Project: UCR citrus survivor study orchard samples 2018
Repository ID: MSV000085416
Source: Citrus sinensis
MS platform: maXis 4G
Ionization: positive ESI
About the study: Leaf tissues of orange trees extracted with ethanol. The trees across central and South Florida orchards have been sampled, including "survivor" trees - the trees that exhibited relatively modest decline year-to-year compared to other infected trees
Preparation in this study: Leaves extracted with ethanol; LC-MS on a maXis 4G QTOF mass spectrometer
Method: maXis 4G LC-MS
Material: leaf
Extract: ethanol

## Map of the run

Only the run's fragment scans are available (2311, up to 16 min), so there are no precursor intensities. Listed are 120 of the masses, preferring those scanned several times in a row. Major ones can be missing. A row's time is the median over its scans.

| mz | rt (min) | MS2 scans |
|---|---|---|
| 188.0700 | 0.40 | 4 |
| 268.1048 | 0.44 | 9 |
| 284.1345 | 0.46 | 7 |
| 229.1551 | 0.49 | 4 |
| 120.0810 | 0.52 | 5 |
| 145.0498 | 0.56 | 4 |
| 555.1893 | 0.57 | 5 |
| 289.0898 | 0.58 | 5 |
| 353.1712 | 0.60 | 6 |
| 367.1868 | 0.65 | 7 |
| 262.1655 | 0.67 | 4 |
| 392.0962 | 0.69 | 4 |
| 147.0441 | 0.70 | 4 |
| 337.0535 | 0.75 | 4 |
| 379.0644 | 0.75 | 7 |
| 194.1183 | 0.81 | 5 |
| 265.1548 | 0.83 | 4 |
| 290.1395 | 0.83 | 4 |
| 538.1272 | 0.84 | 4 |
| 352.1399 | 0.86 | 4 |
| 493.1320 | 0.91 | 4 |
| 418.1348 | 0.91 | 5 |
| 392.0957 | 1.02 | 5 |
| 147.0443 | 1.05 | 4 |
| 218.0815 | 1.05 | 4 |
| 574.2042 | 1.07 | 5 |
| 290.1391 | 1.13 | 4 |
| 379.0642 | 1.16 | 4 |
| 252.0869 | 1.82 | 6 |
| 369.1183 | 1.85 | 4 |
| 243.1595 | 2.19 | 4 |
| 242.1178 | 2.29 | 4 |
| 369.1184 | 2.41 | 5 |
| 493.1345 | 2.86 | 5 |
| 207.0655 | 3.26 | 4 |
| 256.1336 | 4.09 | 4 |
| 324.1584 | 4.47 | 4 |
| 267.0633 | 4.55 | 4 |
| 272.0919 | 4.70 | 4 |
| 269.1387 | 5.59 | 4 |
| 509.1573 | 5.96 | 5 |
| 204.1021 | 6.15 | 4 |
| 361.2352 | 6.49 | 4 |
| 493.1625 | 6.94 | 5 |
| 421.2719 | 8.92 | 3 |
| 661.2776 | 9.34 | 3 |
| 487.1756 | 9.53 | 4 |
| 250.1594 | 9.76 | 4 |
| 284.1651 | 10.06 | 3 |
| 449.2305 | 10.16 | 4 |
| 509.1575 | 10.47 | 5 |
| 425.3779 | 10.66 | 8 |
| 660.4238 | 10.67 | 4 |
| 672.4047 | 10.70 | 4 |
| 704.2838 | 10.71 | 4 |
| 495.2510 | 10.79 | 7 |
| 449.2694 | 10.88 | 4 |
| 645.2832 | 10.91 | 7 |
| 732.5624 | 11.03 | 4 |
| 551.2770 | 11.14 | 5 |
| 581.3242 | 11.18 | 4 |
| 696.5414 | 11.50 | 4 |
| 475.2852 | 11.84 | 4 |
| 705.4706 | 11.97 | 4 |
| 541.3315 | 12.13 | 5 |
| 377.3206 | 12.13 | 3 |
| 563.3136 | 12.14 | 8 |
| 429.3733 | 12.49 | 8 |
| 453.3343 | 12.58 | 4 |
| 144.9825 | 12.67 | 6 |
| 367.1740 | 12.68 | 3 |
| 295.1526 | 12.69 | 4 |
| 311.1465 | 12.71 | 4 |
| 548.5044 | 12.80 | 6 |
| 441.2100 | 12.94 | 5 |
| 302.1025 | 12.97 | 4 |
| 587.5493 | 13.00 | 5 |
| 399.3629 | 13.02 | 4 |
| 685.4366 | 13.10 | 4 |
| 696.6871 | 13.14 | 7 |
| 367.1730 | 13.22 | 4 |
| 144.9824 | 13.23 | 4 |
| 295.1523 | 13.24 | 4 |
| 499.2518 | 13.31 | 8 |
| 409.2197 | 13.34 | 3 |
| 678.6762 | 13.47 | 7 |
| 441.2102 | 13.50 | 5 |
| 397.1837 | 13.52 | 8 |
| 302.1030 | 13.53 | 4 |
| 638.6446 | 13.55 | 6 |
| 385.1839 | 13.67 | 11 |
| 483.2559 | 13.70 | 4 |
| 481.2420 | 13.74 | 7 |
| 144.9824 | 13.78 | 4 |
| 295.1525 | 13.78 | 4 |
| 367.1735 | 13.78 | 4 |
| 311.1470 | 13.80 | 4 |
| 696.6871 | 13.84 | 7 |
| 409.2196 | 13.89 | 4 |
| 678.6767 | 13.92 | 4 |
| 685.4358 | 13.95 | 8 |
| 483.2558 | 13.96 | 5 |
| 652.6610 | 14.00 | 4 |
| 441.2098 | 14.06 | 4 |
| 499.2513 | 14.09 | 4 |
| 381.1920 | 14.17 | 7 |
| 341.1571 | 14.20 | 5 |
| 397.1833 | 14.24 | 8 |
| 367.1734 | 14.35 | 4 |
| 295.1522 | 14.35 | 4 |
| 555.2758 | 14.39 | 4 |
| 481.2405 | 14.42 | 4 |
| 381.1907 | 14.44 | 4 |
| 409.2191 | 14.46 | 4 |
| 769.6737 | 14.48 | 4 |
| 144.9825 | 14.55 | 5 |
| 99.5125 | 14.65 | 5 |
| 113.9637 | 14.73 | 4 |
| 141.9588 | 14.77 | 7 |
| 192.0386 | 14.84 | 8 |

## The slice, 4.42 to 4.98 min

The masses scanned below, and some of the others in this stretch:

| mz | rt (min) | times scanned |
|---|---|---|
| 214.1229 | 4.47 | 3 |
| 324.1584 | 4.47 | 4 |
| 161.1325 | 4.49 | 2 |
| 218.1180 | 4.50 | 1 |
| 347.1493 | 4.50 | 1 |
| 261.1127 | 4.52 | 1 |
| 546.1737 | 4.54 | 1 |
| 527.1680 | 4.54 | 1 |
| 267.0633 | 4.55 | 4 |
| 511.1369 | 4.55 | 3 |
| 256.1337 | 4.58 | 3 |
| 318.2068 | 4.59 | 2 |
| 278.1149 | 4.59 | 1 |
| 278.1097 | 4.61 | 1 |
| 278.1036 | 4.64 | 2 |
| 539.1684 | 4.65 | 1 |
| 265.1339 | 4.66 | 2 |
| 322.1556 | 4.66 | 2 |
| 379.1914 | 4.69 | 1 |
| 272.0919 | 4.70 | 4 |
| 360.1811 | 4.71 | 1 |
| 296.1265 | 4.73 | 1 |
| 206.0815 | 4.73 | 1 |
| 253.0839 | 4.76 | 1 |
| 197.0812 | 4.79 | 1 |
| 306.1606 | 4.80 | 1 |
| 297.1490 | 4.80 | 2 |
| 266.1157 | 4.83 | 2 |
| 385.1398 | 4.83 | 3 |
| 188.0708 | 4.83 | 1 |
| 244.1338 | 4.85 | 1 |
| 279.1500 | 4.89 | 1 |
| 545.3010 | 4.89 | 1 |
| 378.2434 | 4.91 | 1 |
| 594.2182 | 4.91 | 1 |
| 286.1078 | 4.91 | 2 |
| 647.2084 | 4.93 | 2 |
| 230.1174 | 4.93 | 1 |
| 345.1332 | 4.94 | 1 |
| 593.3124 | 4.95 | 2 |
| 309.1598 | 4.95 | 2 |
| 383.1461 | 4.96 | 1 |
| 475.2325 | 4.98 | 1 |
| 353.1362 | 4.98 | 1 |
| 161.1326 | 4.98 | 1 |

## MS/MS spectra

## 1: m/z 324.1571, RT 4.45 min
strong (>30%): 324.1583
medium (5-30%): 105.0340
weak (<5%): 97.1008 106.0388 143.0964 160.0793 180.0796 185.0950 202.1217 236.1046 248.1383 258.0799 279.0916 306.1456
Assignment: Ion C18H23NNaO3+, likely [M+Na]+ of C18H23NO3; structure open. Confidence 0.86. Class: Indoles and derivatives. This ion alone may not settle the call.
Peak assignments: 97.1008 = C7H13+; 105.0340 = C7H5O+; 236.1046 = C14H15NNaO+; 324.1583 = precursor

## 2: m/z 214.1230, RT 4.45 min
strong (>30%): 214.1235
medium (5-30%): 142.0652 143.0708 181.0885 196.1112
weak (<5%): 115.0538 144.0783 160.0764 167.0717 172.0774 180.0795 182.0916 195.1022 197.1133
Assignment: Ion C14H16NO+, likely [M+H]+ of C14H15NO; structure open. A better scan would help confirm this. Confidence 0.76.
Peak assignments: 115.0538 = C9H7+; 142.0652 = C10H8N+; 160.0764 = C10H10NO+; 181.0885 = C13H11N+•; 214.1235 = precursor

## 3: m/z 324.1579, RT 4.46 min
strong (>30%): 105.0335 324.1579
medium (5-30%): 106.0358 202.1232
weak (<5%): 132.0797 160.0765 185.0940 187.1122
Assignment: Ion C18H23NNaO3+, likely [M+Na]+ of C18H23NO3; structure open. This ion alone may not settle the call. Confidence 0.72.
Peak assignments: 105.0335 = C7H5O+; 202.1232 = C13H16NO+; 324.1579 = precursor

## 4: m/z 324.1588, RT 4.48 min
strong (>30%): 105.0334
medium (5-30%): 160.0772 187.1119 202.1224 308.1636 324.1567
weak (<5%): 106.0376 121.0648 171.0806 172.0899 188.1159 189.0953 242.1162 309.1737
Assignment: Tentative composition C20H22NO3+. Confidence 0.52.
Peak assignments: 105.0334 = C7H5O+; 187.1119 = C13H15O+; 202.1224 = C13H16NO+; 324.1567 = precursor

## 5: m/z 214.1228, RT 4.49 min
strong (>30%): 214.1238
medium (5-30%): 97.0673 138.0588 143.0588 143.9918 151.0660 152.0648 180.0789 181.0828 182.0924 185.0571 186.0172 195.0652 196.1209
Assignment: Tentative composition C14H16NO+. A better scan would help confirm this.

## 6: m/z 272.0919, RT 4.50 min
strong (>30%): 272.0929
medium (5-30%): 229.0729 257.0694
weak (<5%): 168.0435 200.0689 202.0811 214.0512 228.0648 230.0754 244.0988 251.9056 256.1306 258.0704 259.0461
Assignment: The ion is C15H14NO4+. A better scan would help confirm this. Confidence 0.95.
Peak assignments: 228.0648 = C13H10NO3+; 229.0729 = C13H11NO3+•; 257.0694 = C14H11NO4+•; 272.0929 = precursor
Ranked candidates for C15H13NO4 [M+H]+: 1-hydroxy-5,7-dimethoxy-10H-acridin-9-one, COc1cc(OC)c2[nH]c3cccc(O)c3c(=O)c2c1: 0.05; Pummeline, COc1cc(O)c2c(=O)c3ccc(O)cc3n(C)c2c1: 0.04; 3,6-dimethoxy-2-methyl-9H-carbazole-1,4-dione, COC1=C(C)C(=O)c2[nH]c3ccc(OC)cc3c2C1=O: 0.03; something else: 0.88

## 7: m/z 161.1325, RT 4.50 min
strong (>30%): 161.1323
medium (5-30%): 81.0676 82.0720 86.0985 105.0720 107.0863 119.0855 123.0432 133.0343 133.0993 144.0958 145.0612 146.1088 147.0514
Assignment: Tentative composition C12H17+.

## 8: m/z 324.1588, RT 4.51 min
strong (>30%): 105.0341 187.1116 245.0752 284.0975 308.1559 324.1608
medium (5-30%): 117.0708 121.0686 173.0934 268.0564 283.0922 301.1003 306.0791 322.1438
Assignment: Tentative composition C20H22NO3+. A better scan would help confirm this.

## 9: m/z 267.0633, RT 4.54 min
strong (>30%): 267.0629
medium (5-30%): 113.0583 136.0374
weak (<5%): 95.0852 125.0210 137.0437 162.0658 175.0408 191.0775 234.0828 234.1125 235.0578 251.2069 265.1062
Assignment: The ion is C14H12NaO4+. This ion alone may not settle the call.

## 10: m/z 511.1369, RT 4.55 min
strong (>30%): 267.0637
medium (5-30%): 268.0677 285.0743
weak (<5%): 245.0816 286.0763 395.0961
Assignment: Tentative composition C28H24NaO8+. Confidence 0.67.
Peak assignments: 267.0637 = C14H12NaO4+; 285.0743 = C14H14NaO5+

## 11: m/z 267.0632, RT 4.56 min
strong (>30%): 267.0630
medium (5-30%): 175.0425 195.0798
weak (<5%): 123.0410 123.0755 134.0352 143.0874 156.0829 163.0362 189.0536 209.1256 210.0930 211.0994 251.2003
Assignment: The ion is C14H12NaO4+. This ion alone may not settle the call.

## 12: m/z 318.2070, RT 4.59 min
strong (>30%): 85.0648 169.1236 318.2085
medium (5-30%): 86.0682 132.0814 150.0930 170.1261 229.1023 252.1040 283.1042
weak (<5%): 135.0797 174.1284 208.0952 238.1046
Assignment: By mass alone: 132.0814 C9H10N+, 85.0648 C5H9O+.

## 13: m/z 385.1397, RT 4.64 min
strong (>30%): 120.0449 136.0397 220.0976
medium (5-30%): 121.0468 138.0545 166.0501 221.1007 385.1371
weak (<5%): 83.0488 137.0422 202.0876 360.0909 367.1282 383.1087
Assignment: Ion C20H21N2O6+, likely [M+H]+ of C20H20N2O6; structure open. Confidence 0.82.
Peak assignments: 120.0449 = C7H6NO+; 136.0397 = C7H6NO2+; 138.0545 = C7H8NO2+; 166.0501 = C8H8NO3+; 220.0976 = C12H14NO3+; 385.1371 = precursor

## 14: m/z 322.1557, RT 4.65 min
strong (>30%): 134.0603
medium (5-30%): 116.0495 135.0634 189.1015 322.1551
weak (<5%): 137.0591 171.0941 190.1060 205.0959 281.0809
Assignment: Ion C19H20N3O2+, likely [M+H]+ of C19H19N3O2; structure open. A better scan would help confirm this. Confidence 0.91.
Peak assignments: 116.0495 = C8H6N+; 134.0603 = C8H8NO+; 189.1015 = C11H13N2O+; 322.1551 = precursor

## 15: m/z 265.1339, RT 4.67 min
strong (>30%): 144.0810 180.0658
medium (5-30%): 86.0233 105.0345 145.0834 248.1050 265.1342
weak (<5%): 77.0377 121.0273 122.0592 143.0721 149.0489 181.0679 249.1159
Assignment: [M+H]+ of C17H16N2O; best candidate, uncertain: N-[2-(1H-indol-3-yl)ethyl]benzamide, O=C(NCCc1c[nH]c2ccccc12)c1ccccc1. Confidence 0.68. Class: Indoles and derivatives.
Peak assignments: 105.0345 = C7H5O+; 144.0810 = C10H10N+; 265.1342 = precursor
Ranked candidates for C17H16N2O [M+H]+: N-[2-(1H-indol-3-yl)ethyl]benzamide, O=C(NCCc1c[nH]c2ccccc12)c1ccccc1: 0.68; 2-[2-(1H-indol-3-yl)ethyliminomethyl]phenol, Oc1ccccc1C=NCCc1c[nH]c2ccccc12: 0.05; something else: 0.27

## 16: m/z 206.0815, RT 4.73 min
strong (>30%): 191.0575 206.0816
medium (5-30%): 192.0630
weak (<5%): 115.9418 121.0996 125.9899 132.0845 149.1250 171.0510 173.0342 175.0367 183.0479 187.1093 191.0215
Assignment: Tentative composition C11H12NO3+. A better scan would help confirm this. Confidence 0.81.
Peak assignments: 191.0575 = C10H9NO3+•; 206.0816 = precursor

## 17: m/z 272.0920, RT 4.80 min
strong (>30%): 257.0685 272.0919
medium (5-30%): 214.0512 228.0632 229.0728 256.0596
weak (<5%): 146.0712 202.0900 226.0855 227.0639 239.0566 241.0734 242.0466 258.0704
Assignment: Ion C15H14NO4+, likely [M+H]+ of C15H13NO4; structure open. A better scan would help confirm this. Confidence 0.86.
Peak assignments: 226.0855 = C14H12NO2+; 229.0728 = C13H11NO3+•; 241.0734 = C14H11NO3+•; 257.0685 = C14H11NO4+•; 272.0919 = precursor
Ranked candidates for C15H13NO4 [M+H]+: 6,8-dimethoxy-3-methyl-9H-carbazole-1,4-dione, COc1cc(OC)c2[nH]c3c(c2c1)C(=O)C(C)=CC3=O: 0.13; 8-hydroxy-3,7-dimethoxy-4-methylindeno[1,2-b]pyridin-5-one, COc1cc2c(cc1O)-c1ncc(OC)c(C)c1C2=O: 0.07; 5,7-dimethoxy-3-methyl-9H-carbazole-1,4-dione, COc1cc(OC)c2c3c([nH]c2c1)C(=O)C=C(C)C3=O: 0.05; COC1=C(OC)C2=C3NC=CC(C)=C3C(=O)C2=CC1=O: 0.05; something else: 0.70

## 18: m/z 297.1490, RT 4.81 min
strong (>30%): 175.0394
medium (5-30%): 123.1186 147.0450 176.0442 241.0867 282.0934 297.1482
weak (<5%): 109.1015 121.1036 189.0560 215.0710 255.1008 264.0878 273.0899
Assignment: The ion is C19H21O3+. A better scan would help confirm this. Confidence 0.93.
Peak assignments: 147.0450 = C9H7O2+; 175.0394 = C10H7O3+; 241.0867 = C15H13O3+; 297.1482 = precursor

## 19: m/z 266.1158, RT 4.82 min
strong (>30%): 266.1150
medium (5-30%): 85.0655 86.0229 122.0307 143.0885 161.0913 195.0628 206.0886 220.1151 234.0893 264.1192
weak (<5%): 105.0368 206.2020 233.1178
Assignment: The ion is C15H17NNaO2+. This ion alone may not settle the call.

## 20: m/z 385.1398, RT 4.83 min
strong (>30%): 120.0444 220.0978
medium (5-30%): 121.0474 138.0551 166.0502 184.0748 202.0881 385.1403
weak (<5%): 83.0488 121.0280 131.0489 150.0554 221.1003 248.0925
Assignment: Ion C20H21N2O6+, likely [M+H]+ of C20H20N2O6; structure open. Confidence 0.86.
Peak assignments: 120.0444 = C7H6NO+; 138.0551 = C7H8NO2+; 166.0502 = C8H8NO3+; 220.0978 = C12H14NO3+; 385.1403 = precursor

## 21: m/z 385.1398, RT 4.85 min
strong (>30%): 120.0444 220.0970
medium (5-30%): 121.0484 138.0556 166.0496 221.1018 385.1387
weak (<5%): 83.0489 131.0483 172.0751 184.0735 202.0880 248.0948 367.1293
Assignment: Ion C20H21N2O6+, likely [M+H]+ of C20H20N2O6; structure open. Confidence 0.85.
Peak assignments: 120.0444 = C7H6NO+; 131.0483 = C9H7O+; 138.0556 = C7H8NO2+; 166.0496 = C8H8NO3+; 220.0970 = C12H14NO3+; 385.1387 = precursor

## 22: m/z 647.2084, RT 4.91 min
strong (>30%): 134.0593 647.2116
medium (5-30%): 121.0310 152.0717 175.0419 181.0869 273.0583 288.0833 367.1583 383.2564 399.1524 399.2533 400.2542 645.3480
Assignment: Not annotated.

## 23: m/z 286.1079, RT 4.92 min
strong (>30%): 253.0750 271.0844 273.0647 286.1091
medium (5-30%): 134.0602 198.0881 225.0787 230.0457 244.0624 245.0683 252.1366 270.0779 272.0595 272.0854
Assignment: Tentative composition C16H16NO4+.

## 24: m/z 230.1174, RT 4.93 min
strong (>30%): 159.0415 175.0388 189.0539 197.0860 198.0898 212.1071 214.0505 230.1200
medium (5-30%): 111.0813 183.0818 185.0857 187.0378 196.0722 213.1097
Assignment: Tentative composition C14H16NO2+. This spectrum alone may not be enough to confirm it. Some main peaks are unassigned, so the spectrum may be mixed.

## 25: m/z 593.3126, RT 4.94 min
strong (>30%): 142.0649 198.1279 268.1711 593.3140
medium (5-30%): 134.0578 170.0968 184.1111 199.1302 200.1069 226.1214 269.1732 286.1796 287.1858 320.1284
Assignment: By mass alone: 170.0968 C12H12N+, 142.0649 C10H8N+.

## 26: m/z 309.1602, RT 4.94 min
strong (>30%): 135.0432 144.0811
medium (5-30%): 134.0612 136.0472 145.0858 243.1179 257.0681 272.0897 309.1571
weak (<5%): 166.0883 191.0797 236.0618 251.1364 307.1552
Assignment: Tentative composition C19H21N2O2+. A better scan would help confirm this. Confidence 0.78.
Peak assignments: 135.0432 = C8H7O2+; 144.0811 = C10H10N+; 309.1571 = precursor

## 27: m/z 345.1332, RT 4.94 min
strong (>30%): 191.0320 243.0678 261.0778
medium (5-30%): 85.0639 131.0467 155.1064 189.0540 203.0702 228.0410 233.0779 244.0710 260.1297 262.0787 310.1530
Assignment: The ion is C19H21O6+. A better scan would help confirm this.

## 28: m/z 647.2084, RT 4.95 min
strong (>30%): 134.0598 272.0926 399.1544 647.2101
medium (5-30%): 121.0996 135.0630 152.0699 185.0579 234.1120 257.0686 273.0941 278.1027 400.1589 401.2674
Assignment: By mass alone: 134.0598 C8H8NO+.

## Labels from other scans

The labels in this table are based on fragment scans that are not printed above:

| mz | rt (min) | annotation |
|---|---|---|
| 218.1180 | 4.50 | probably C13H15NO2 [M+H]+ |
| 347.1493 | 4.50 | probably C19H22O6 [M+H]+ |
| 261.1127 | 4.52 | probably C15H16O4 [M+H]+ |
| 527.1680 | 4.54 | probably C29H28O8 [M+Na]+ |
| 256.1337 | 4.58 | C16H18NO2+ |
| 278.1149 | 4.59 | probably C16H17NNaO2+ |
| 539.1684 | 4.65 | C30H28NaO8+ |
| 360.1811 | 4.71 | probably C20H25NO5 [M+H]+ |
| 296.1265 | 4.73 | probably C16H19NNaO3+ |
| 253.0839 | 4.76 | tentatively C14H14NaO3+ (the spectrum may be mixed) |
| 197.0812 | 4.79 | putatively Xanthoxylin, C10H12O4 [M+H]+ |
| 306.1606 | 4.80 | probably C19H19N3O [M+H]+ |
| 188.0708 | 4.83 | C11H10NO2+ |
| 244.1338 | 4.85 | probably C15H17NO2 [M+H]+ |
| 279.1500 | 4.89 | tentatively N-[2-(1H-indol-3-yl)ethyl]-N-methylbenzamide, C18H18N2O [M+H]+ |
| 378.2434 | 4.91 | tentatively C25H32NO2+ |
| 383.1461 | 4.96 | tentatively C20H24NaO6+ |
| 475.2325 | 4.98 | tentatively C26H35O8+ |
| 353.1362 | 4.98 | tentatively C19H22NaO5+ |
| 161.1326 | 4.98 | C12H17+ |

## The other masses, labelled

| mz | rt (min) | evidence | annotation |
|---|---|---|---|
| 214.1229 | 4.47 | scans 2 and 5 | probably C14H15NO [M+H]+ |
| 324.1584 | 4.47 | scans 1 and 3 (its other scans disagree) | probably C18H23NO3 [M+Na]+ |
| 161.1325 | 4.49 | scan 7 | tentatively C12H17+ |
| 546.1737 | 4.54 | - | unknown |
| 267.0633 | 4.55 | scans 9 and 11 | probably C14H12NaO4+ |
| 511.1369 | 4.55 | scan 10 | tentatively C28H24NaO8+ |
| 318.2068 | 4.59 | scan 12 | unknown |
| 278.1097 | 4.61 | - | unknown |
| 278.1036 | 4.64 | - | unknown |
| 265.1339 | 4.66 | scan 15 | tentatively N-[2-(1H-indol-3-yl)ethyl]benzamide, C17H16N2O [M+H]+ |
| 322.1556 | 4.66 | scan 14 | probably C19H19N3O2 [M+H]+ |
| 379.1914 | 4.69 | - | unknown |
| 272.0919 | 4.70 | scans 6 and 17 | probably C15H13NO4 [M+H]+ |
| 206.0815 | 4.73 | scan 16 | tentatively C11H12NO3+ |
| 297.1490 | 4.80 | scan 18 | probably C19H21O3+ |
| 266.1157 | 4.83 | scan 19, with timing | probably [M+Na]+ of the molecule that gives 244.1338 (C15H17NO2) |
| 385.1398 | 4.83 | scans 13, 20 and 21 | probably C20H20N2O6 [M+H]+ |
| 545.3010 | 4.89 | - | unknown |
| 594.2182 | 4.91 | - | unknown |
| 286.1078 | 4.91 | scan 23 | tentatively C16H16NO4+ |
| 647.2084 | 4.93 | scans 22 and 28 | unknown |
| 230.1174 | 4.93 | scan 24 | tentatively C14H16NO2+ (the spectrum may be mixed) |
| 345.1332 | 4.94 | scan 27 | probably C19H21O6+ |
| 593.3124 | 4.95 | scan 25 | unknown |
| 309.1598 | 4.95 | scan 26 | tentatively C19H21N2O2+ |

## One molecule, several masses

- At 4.85 min, 2 masses probably come from one molecule, C15H17NO2: 244.1338 [M+H]+ and 266.1157 [M+Na]+.